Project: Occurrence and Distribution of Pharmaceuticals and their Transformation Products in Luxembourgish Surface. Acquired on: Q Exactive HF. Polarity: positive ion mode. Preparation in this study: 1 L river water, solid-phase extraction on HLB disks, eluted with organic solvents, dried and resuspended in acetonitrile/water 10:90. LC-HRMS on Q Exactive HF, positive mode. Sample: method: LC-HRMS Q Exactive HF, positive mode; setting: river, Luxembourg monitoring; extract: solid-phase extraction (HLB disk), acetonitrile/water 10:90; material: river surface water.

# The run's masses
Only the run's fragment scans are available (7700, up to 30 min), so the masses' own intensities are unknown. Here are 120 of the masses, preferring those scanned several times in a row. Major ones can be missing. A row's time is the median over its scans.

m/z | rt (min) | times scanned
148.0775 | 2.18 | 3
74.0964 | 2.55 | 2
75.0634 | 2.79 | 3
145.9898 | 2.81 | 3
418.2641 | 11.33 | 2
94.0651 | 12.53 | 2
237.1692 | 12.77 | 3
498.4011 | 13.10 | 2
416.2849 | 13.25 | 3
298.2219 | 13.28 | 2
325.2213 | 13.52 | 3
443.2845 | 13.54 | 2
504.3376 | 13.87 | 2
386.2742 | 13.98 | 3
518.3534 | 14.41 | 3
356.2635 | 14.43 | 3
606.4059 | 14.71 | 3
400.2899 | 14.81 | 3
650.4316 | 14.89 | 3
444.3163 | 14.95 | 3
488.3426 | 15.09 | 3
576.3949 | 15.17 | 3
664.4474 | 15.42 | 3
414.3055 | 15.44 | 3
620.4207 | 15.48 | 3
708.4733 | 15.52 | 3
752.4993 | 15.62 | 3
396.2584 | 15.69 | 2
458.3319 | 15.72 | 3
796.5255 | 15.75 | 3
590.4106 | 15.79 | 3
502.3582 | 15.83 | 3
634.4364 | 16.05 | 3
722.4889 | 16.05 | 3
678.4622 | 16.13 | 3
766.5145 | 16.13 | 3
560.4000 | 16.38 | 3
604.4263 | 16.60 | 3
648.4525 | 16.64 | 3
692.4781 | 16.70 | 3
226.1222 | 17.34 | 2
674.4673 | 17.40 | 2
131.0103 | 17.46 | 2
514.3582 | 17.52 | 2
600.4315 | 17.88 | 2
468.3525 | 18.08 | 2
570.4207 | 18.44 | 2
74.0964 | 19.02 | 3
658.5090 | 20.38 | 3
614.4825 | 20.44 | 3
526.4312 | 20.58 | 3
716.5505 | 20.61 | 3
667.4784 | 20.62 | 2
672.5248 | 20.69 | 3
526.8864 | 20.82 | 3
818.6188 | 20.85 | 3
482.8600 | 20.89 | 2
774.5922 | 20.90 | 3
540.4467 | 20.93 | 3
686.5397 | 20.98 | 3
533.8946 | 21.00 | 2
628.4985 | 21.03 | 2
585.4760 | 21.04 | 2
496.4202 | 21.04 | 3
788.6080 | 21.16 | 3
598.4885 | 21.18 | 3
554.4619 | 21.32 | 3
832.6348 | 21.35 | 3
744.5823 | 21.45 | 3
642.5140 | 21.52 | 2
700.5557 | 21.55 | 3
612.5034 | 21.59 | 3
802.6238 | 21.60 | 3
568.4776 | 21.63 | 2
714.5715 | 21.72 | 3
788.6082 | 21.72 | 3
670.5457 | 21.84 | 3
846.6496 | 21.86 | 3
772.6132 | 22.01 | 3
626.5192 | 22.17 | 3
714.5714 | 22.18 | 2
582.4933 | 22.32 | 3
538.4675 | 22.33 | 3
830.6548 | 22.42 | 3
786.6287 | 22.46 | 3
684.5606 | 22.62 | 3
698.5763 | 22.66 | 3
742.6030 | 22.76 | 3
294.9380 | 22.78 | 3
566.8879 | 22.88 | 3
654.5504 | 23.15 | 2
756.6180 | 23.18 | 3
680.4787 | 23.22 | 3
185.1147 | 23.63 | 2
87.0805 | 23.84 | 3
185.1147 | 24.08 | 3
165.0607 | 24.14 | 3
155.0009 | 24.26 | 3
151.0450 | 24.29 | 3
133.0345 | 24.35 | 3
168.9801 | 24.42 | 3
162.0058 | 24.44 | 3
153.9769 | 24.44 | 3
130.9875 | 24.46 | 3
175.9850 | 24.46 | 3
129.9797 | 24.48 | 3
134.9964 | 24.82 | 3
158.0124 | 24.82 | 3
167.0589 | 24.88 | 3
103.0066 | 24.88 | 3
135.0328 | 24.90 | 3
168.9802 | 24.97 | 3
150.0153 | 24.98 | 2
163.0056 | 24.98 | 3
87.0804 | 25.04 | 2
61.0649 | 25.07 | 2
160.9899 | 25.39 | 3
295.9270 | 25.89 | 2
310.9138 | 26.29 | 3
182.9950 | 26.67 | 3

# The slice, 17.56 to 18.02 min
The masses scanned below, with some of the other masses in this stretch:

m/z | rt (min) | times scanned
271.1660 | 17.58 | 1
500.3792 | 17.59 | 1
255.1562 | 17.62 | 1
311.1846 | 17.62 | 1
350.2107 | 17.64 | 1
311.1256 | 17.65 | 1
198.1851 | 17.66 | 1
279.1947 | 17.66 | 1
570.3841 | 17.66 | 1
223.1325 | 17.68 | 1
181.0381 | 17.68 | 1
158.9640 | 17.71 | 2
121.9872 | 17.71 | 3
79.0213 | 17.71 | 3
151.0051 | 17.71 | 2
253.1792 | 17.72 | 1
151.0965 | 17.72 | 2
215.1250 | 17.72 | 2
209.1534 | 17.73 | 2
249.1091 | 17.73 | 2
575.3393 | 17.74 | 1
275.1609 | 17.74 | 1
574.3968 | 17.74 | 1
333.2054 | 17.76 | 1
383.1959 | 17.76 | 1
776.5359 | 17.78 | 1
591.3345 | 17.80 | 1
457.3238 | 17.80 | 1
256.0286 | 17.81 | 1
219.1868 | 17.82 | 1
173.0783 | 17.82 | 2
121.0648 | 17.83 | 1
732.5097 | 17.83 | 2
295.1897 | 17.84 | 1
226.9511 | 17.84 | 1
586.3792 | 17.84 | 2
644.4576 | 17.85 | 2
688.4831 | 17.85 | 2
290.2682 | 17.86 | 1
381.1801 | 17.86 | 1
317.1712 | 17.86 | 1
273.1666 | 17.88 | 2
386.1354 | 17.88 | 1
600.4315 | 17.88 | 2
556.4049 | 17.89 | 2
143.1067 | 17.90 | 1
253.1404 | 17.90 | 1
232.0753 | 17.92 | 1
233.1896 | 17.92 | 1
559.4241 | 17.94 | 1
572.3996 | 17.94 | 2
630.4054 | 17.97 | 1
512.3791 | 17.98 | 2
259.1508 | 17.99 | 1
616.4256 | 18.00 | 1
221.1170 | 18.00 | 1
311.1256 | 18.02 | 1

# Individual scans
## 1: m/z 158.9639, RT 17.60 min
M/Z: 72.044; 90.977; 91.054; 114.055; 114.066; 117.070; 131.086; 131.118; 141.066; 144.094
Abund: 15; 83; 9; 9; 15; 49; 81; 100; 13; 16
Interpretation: Likely salt cluster ion. A better scan would help confirm this.

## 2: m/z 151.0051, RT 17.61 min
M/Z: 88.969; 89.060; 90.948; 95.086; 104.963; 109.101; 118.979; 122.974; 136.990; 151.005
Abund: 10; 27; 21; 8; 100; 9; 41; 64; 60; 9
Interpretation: Likely inorganic or metal-containing ion.

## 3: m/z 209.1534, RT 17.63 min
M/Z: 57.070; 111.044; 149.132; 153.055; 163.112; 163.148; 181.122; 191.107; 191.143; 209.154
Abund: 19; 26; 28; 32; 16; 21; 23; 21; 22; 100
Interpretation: The ion is C13H21O2+.
Peak formulas, by exact mass:
- 209.154 C13H21O2+ (precursor)
- 191.143 C13H19O+ (loss of H2O)
- 181.122 C11H17O2+ (loss of C2H4)
- 163.148 C12H19+ (loss of CH2O2)
- 163.112 C11H15O+ (loss of C2H6O)
- 149.132 C11H17+ (loss of C2H4O2)
- 111.044 C6H7O2+ (loss of C7H14)
- 57.070 C4H9+ (loss of C9H12O2)

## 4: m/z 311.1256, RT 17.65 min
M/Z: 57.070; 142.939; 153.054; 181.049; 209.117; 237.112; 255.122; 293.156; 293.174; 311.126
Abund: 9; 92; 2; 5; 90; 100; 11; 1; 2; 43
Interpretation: Tentative composition C17H20NaO4+. Another ion of the same compound would help confirm this.
Peak formulas, by exact mass:
- 311.126 C17H20NaO4+ (precursor)
- 237.112 C13H17O4+ (loss of C4H3Na)
- 209.117 C12H17O3+ (loss of C5H3NaO)
- 181.049 C9H9O4+ (loss of C8H11Na)
- 57.070 C4H9+

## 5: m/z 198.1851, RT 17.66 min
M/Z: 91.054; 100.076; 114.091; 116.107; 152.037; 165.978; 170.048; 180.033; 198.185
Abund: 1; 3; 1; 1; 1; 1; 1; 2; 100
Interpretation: Ion C12H24NO+, likely [M+H]+ of C12H23NO; structure open. A better scan would help confirm this.
Ranked candidates for C12H23NO [M+H]+:
- Azacyclotridecan-2-one, O=C1CCCCCCCCCCCN1: 0.31
- 2-octylcyclopropane-1-carboxamide, CCCCCCCCC1CC1C(N)=O: 0.03
- not listed: 0.66
Peak formulas, by exact mass:
- 198.185 C12H24NO+ (precursor)
- 116.107 C6H14NO+ (loss of C6H10)
- 114.091 C6H12NO+ (loss of C6H12)
- 100.076 C5H10NO+ (loss of C7H14)
- 91.054 C7H7+

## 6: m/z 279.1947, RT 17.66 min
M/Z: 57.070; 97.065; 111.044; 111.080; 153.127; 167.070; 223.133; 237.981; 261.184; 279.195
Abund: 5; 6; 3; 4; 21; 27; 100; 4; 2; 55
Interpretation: The ion is C17H27O3+.
Peak formulas, by exact mass:
- 279.195 C17H27O3+ (precursor)
- 223.133 C13H19O3+ (loss of C4H8)
- 167.070 C9H11O3+ (loss of C8H16)
- 153.127 C10H17O+ (loss of C7H10O2)
- 97.065 C6H9O+ (loss of C11H18O2)
- 57.070 C4H9+

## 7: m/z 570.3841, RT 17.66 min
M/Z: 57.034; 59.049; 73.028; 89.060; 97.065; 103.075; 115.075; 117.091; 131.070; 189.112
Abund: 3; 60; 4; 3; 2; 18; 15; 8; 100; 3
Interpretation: Tentative composition C27H56NO11+.
Peak formulas, by exact mass:
- 131.070 C6H11O3+
- 117.091 C6H13O2+
- 115.075 C6H11O2+
- 103.075 C5H11O2+
- 59.049 C3H7O+

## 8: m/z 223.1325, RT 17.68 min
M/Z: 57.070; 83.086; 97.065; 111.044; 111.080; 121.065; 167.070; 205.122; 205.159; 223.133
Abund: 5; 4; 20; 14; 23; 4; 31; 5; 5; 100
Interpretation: The ion is C13H19O3+.
Peak formulas, by exact mass:
- 223.133 C13H19O3+ (precursor)
- 205.122 C13H17O2+ (loss of H2O)
- 167.070 C9H11O3+ (loss of C4H8)
- 121.065 C8H9O+ (loss of C5H10O2)
- 111.080 C7H11O+ (loss of C6H8O2)
- 111.044 C6H7O2+ (loss of C7H12O)
- 97.065 C6H9O+ (loss of C7H10O2)
- 83.086 C6H11+ (loss of C7H8O3)
- 57.070 C4H9+ (loss of C9H10O3)

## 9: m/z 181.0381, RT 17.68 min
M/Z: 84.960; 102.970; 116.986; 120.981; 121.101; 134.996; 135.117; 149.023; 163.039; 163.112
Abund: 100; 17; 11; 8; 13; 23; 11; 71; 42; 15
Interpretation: Probably not a sample metabolite as such: calcium adduct ion, CaC4H13O5+.

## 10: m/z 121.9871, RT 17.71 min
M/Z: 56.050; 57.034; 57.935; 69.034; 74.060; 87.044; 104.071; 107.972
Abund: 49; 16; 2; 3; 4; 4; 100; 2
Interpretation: Likely inorganic or metal-containing ion. A better scan would help confirm this.

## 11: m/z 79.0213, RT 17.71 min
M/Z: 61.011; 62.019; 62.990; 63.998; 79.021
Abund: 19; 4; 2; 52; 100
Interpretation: Best structure, with high confidence: Dimethyl sulfoxide, C[S+](C)[O-] (C2H6OS, [M+H]+).
Ranked candidates for C2H6OS [M+H]+:
- Dimethyl sulfoxide, C[S+](C)[O-]: 0.90
- not listed: 0.10
Peak formulas, by exact mass:
- 79.021 C2H7OS+ (precursor)
- 61.011 C2H5S+ (loss of H2O)

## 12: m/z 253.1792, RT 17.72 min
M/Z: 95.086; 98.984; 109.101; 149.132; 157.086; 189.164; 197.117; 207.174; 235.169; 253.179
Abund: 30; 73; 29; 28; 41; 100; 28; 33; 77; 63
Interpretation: Ion C15H25O3+, likely [M+H]+ of C15H24O3; structure open.
Peak formulas, by exact mass:
- 253.179 C15H25O3+ (precursor)
- 235.169 C15H23O2+ (loss of H2O)
- 207.174 C14H23O+ (loss of CH2O2)
- 197.117 C11H17O3+ (loss of C4H8)
- 189.164 C14H21+ (loss of CH2O2 + H2O)
- 157.086 C8H13O3+ (loss of C7H12)
- 149.132 C11H17+ (loss of C4H8O3)
- 109.101 C8H13+ (loss of C7H12O3)
- 95.086 C7H11+ (loss of C8H14O3)

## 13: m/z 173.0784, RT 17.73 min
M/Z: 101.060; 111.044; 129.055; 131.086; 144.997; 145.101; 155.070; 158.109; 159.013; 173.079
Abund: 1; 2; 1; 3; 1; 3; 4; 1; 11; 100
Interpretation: Tentative composition C6H14NaO4+. Another ion of the same compound would help confirm this.

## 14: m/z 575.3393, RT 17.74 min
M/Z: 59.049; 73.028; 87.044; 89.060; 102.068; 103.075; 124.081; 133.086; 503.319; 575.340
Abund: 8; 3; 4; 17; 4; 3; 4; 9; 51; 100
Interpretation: Tentative composition C27H52NaO11+. Another ion of the same compound would help confirm this.
Peak formulas, by exact mass:
- 575.340 C27H52NaO11+ (precursor)
- 133.086 C6H13O3+
- 103.075 C5H11O2+
- 89.060 C4H9O2+
- 87.044 C4H7O2+
- 73.028 C3H5O2+
- 59.049 C3H7O+

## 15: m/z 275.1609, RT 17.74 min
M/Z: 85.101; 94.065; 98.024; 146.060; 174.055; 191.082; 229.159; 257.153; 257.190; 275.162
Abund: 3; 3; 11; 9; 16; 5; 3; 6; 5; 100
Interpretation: Elutes with scan 12, and the two masses fit one molecule, C15H24O3, as [M+H]+ there and [M+Na]+ here. The ion is then C15H24NaO3+.

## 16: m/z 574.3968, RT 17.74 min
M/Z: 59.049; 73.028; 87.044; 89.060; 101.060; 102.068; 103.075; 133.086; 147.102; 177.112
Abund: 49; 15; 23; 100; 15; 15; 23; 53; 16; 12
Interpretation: Formula candidates: C30H56NO9+ 0.14. By mass alone: 147.102 C7H15O3+, 133.086 C6H13O3+, 103.075 C5H11O2+, 101.060 C5H9O2+, 89.060 C4H9O2+, 87.044 C4H7O2+, 73.028 C3H5O2+, 59.049 C3H7O+.

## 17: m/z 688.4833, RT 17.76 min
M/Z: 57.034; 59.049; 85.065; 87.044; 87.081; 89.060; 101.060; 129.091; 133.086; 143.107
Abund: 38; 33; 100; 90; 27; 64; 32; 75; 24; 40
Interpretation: Tentative composition C33H70NO13+. This spectrum alone may not be enough to confirm it.
Ranked candidates for C33H66O13 [M+NH4]+:
- CC(O)COC(C)COC(C)COC(C)COC(C)COC(C)COC(C)COC(C)COC(C)COC(C)COCCC(=O)O: 0.07
- CCCCCCCCOCCOCCOCCOCCOCCOCCOCCOCCOCCOCCOCCC(=O)OCC: 0.06
- CCCCCCOCCOCCOCCOCCOCCOCCOCCOCCOCCOCCOCCC(=O)OC(C)(C)C: 0.03
- not listed: 0.84
Peak formulas, by exact mass:
- 143.107 C8H15O2+
- 133.086 C6H13O3+
- 129.091 C7H13O2+
- 101.060 C5H9O2+
- 89.060 C4H9O2+
- 87.081 C5H11O+
- 87.044 C4H7O2+
- 85.065 C5H9O+
- 59.049 C3H7O+
- 57.034 C3H5O+

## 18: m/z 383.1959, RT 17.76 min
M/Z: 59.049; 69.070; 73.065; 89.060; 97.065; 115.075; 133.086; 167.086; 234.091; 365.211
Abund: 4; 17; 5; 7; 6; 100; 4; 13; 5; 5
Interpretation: Tentative composition C22H27N2O4+.
Ranked candidates for C22H23NO4 [M+NH4]+:
- N#CC(C(=O)OCCCCCC(=O)O)C(c1ccccc1)c1ccccc1 (in silico): 0.12
- not listed: 0.88
Peak formulas, by exact mass:
- 234.091 C16H12NO+ (loss of C6H15NO3)
- 167.086 C13H11+
- 115.075 C6H11O2+
- 97.065 C6H9O+
- 73.065 C4H9O+
- 69.070 C5H9+

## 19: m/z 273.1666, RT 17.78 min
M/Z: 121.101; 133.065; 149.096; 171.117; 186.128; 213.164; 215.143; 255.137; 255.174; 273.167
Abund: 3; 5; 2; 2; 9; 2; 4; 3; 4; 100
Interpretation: By mass alone: 171.117 C13H15+, 121.101 C9H13+.

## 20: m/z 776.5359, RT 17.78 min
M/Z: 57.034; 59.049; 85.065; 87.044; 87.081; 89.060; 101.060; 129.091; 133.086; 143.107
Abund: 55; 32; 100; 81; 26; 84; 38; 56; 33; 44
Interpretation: By mass alone: 143.107 C8H15O2+, 133.086 C6H13O3+, 101.060 C5H9O2+, 89.060 C4H9O2+, 87.081 C5H11O+, 87.044 C4H7O2+, 85.065 C5H9O+, 59.049 C3H7O+, 57.034 C3H5O+.

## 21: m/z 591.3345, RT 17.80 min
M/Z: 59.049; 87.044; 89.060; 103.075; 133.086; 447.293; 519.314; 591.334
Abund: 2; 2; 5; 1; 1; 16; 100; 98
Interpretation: Tentative composition C27H52NaO12+.
Peak formulas, by exact mass:
- 591.334 C27H52NaO12+ (precursor)
- 447.293 C21H44NaO8+ (loss of C6H8O4)
- 89.060 C4H9O2+

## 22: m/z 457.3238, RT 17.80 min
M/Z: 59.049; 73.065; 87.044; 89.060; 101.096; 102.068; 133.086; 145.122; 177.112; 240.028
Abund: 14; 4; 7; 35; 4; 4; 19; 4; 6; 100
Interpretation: By mass alone: 133.086 C6H13O3+, 89.060 C4H9O2+, 87.044 C4H7O2+, 59.049 C3H7O+.

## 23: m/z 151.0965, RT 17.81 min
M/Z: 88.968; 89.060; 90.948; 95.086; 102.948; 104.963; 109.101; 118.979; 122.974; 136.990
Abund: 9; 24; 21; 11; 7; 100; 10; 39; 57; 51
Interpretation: Ion C6H15O4+, likely [M+H]+ of C6H14O4; structure open. Some main peaks are unassigned, so the spectrum may be mixed.

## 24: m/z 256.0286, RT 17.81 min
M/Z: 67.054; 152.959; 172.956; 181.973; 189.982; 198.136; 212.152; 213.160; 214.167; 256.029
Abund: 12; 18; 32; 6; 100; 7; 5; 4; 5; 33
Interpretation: [M+H]+ of C12H11Cl2NO, probably Propyzamide, C#CC(C)(C)NC(=O)c1cc(Cl)cc(Cl)c1.
Ranked candidates:
- Propyzamide, C#CC(C)(C)NC(=O)c1cc(Cl)cc(Cl)c1 as [M+H]+: 0.71
- 2,6-dichloro-N-(2-methylbut-3-yn-2-yl)benzamide, C#CC(C)(C)NC(=O)c1c(Cl)cccc1Cl as [M+H]+: 0.06
- 2,4-dichloro-N-(2-methylbut-3-yn-2-yl)benzamide, C#CC(C)(C)NC(=O)c1ccc(Cl)cc1Cl as [M+H]+: 0.04
- 2,6-dichloro-N-[(1R,2R)-2-hydroxycyclopentyl]benzamide, O=C(NC1CCCC1O)c1c(Cl)cccc1Cl as [M+H-H2O]+: 0.03
- not listed: 0.16
Peak formulas, by exact mass:
- 256.029 C12H12Cl2NO+ (precursor)
- 189.982 C7H6Cl2NO+ from *NC(=O)c1cc(Cl)cc(Cl)c1
- 172.956 C7H3Cl2O+ from *C(=O)c1cc(Cl)cc(Cl)c1
- 67.054 C5H7+ from *C(C)(C)C#C

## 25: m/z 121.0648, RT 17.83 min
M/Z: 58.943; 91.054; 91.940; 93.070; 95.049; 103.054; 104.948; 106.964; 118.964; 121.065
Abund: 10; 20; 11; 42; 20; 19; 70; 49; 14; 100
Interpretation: Tentative composition C8H9O+.

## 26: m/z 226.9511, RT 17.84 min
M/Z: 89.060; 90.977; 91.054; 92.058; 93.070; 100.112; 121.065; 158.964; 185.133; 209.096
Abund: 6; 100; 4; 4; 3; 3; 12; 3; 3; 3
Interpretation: Likely salt cluster ion.

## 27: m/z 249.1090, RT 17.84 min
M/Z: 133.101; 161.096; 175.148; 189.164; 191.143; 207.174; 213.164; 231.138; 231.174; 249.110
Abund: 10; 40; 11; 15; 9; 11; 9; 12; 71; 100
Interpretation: By mass alone: 133.101 C10H13+.

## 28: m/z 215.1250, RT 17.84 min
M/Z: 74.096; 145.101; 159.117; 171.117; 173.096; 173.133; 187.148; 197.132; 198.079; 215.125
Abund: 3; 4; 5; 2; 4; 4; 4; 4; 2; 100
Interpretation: By mass alone: 74.096 C4H12N+.

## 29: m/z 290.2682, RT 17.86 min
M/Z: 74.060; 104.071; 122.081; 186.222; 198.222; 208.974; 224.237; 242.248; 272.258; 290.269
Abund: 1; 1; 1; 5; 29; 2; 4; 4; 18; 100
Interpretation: Tentatively 2-(dodecylamino)-2-(hydroxymethyl)propane-1,3-diol, CCCCCCCCCCCCNC(CO)(CO)CO or a related isomer (C16H35NO3, [M+H]+).
Peak formulas, by exact mass:
- 290.269 C16H36NO3+ (precursor)
- 272.258 C16H34NO2+ (loss of H2O)
- 242.248 C15H32NO+ (loss of CH4O2)
- 224.237 C15H30N+
- 198.222 C13H28N+ (loss of C3H8O3)
- 186.222 C12H28N+ (loss of C4H8O3)
- 122.081 C4H12NO3+ (loss of C12H24)
- 104.071 C4H10NO2+ (loss of C12H26O)
- 74.060 C3H8NO+

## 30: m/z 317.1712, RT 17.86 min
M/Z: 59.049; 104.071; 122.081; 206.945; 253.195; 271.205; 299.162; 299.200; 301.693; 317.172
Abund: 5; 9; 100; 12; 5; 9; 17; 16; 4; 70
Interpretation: Tentative composition C17H26NaO4+. A better scan would help confirm this.

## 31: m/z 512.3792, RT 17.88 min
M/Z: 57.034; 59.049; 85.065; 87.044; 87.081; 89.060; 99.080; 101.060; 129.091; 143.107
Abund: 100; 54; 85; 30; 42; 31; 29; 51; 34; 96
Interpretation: Ion C25H54NO9+, likely [M+NH4]+ of C25H50O9; structure open. A better scan would help confirm this.
Peak formulas, by exact mass:
- 143.107 C8H15O2+
- 129.091 C7H13O2+
- 101.060 C5H9O2+
- 99.080 C6H11O+
- 89.060 C4H9O2+
- 87.081 C5H11O+
- 87.044 C4H7O2+
- 85.065 C5H9O+
- 59.049 C3H7O+
- 57.034 C3H5O+

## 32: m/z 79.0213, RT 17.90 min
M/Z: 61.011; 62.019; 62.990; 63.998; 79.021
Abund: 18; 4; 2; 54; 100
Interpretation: Best structure, with high confidence: Dimethyl sulfoxide, C[S+](C)[O-] (C2H6OS, [M+H]+).
Ranked candidates for C2H6OS [M+H]+:
- Dimethyl sulfoxide, C[S+](C)[O-]: 0.90
- not listed: 0.10
Peak formulas, by exact mass:
- 79.021 C2H7OS+ (precursor)
- 61.011 C2H5S+ (loss of H2O)

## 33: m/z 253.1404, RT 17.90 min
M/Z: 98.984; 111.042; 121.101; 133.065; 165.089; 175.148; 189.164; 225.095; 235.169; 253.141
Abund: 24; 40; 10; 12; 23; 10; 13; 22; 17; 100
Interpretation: Ion C12H22NaO4+, likely [M+Na]+ of C12H22O4; structure open.
Ranked candidates for C12H22O4 [M+Na]+:
- 3-butanoyloxyoctanoic acid, CCCCCC(CC(=O)O)OC(=O)CCC: 0.12
- not listed: 0.88
Peak formulas, by exact mass:
- 253.141 C12H22NaO4+ (precursor)
- 165.089 C8H14NaO2+ (loss of C4H8O2)
- 133.065 C9H9O+
- 121.101 C9H13+
- 111.042 C4H8NaO2+ (loss of C8H14O2)

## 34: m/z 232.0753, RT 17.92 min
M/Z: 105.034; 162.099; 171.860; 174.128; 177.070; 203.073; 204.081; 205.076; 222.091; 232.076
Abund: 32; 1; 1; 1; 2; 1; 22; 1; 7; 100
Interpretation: [M+H-H2O]+ of C16H11NO2, probably 2-Cyano-3,3-diphenylacrylic acid, N#CC(C(=O)O)=C(c1ccccc1)c1ccccc1.
Ranked candidates for C16H11NO2 [M+H-H2O]+:
- 2-Cyano-3,3-diphenylacrylic acid, N#CC(C(=O)O)=C(c1ccccc1)c1ccccc1: 0.80
- not listed: 0.20
Peak formulas, by exact mass:
- 232.076 C16H10NO+ (precursor)
- 204.081 C15H10N+ (loss of CO)
- 177.070 C14H9+ (loss of C2HNO)
- 105.034 C7H5O+ (loss of C9H5N)

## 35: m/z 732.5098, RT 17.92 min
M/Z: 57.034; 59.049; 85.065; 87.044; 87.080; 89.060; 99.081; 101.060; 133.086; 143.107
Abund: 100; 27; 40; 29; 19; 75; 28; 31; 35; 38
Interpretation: Formula candidates: C35H74NO14+ 0.19. By mass alone: 143.107 C8H15O2+, 133.086 C6H13O3+, 101.060 C5H9O2+, 99.081 C6H11O+, 89.060 C4H9O2+, 87.080 C5H11O+, 87.044 C4H7O2+, 85.065 C5H9O+, 59.049 C3H7O+, 57.034 C3H5O+.

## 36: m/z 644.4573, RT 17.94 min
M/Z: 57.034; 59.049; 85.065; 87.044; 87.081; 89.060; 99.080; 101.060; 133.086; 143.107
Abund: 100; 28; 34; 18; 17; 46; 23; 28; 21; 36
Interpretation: Ion C31H66NO12+, likely [M+NH4]+ of C31H62O12; structure open.
Peak formulas, by exact mass:
- 143.107 C8H15O2+
- 133.086 C6H13O3+
- 101.060 C5H9O2+
- 99.080 C6H11O+
- 89.060 C4H9O2+
- 87.081 C5H11O+
- 87.044 C4H7O2+
- 85.065 C5H9O+
- 59.049 C3H7O+
- 57.034 C3H5O+

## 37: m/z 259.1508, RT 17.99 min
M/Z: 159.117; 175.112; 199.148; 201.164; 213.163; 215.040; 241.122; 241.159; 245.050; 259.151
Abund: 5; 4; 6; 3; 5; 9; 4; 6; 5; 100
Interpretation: By mass alone: 159.117 C12H15+.

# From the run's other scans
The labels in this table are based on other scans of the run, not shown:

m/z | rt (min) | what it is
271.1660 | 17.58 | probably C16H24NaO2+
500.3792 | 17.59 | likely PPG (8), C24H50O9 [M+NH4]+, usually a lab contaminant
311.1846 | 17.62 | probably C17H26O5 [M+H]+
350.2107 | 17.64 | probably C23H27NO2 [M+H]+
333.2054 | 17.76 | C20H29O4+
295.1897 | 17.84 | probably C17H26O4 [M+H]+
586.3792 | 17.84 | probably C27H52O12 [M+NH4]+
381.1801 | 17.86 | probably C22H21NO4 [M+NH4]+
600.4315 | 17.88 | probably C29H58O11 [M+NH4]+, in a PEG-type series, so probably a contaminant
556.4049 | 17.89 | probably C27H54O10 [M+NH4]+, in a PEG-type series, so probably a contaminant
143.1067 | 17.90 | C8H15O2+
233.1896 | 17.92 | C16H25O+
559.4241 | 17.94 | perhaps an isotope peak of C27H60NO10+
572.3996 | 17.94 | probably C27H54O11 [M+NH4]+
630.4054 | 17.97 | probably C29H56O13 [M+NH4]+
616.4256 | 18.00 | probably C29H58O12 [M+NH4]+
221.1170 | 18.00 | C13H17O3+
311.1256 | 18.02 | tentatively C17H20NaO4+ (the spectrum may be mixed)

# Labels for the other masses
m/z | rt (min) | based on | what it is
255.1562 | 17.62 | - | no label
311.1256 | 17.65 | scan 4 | tentatively C17H20NaO4+
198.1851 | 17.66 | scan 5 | probably C12H23NO [M+H]+
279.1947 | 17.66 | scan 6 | C17H27O3+
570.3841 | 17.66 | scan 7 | tentatively C27H56NO11+
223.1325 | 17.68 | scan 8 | C13H19O3+
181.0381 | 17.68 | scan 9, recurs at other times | probably a calcium adduct ion (perhaps background, or a peak's tail)
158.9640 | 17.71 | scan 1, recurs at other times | probably a salt cluster ion (perhaps background, or a peak's tail)
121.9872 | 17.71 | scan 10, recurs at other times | probably an inorganic or metal-containing ion (perhaps background, or a peak's tail)
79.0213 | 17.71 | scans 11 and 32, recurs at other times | Dimethyl sulfoxide, C2H6OS [M+H]+, usually a lab contaminant (perhaps background, or a peak's tail)
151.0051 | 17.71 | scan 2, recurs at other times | probably an inorganic or metal-containing ion (perhaps background, or a peak's tail)
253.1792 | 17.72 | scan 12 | probably C15H24O3 [M+H]+
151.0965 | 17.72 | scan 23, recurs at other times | probably C6H14O4 [M+H]+ (the spectrum may be mixed) (perhaps background, or a peak's tail)
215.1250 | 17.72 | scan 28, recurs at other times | no label (perhaps background, or a peak's tail)
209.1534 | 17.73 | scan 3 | C13H21O2+
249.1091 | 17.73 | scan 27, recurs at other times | no label (perhaps background, or a peak's tail)
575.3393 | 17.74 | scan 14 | tentatively C27H52NaO11+
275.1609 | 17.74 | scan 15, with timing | probably [M+Na]+ of the molecule that gives 253.1792 (C15H24O3)
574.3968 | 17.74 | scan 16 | no label
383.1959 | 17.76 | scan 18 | tentatively C22H27N2O4+
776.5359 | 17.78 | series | likely a PEG-type polymer or detergent, in a series with steps of C2H4O
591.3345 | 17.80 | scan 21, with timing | probably [M+Na]+ of the molecule that gives 586.3792 (C27H52O12)
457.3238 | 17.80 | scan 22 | no label
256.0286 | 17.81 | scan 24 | likely Propyzamide, C12H11Cl2NO [M+H]+
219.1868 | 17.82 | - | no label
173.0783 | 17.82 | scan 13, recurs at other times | tentatively C6H14NaO4+ (perhaps background, or a peak's tail)
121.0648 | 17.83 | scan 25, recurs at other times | tentatively C8H9O+ (perhaps background, or a peak's tail)
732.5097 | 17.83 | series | likely a PEG-type polymer or detergent, in a series with steps of C2H4O
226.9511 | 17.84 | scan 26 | probably a salt cluster ion
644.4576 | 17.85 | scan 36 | probably C31H62O12 [M+NH4]+, in a PEG-type series, so probably a contaminant
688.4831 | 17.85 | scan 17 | tentatively C33H70NO13+, in a PEG-type series, so probably a contaminant
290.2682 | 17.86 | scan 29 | tentatively 2-(dodecylamino)-2-(hydroxymethyl)propane-1,3-diol or an isomer, C16H35NO3 [M+H]+, usually a lab contaminant
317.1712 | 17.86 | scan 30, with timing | probably [M+Na]+ of the molecule that gives 295.1897 (C17H26O4)
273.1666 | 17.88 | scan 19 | no label
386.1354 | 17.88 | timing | probably [M+Na]+ of the molecule that gives 381.1801 (C22H21NO4)
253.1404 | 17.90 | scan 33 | probably C12H22O4 [M+Na]+
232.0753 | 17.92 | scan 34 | likely 2-Cyano-3,3-diphenylacrylic acid, C16H11NO2 [M+H-H2O]+
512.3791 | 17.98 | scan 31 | probably C25H50O9 [M+NH4]+, in a PEG-type series, so probably a contaminant
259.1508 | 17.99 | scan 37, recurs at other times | no label (perhaps background, or a peak's tail)

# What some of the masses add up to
- At 17.72 min, 2 masses probably come from one molecule, C15H24O3: 253.1792 [M+H]+ and 275.1609 [M+Na]+.
- At 17.84 min, 2 masses probably come from one molecule, C17H26O4: 295.1897 [M+H]+ and 317.1712 [M+Na]+.
- At 17.84 min, 2 masses probably come from one molecule, C27H52O12: 586.3792 [M+NH4]+ and 591.3345 [M+Na]+.
- At 17.86 min, 2 masses probably come from one molecule, C22H21NO4: 381.1801 [M+NH4]+ and 386.1354 [M+Na]+.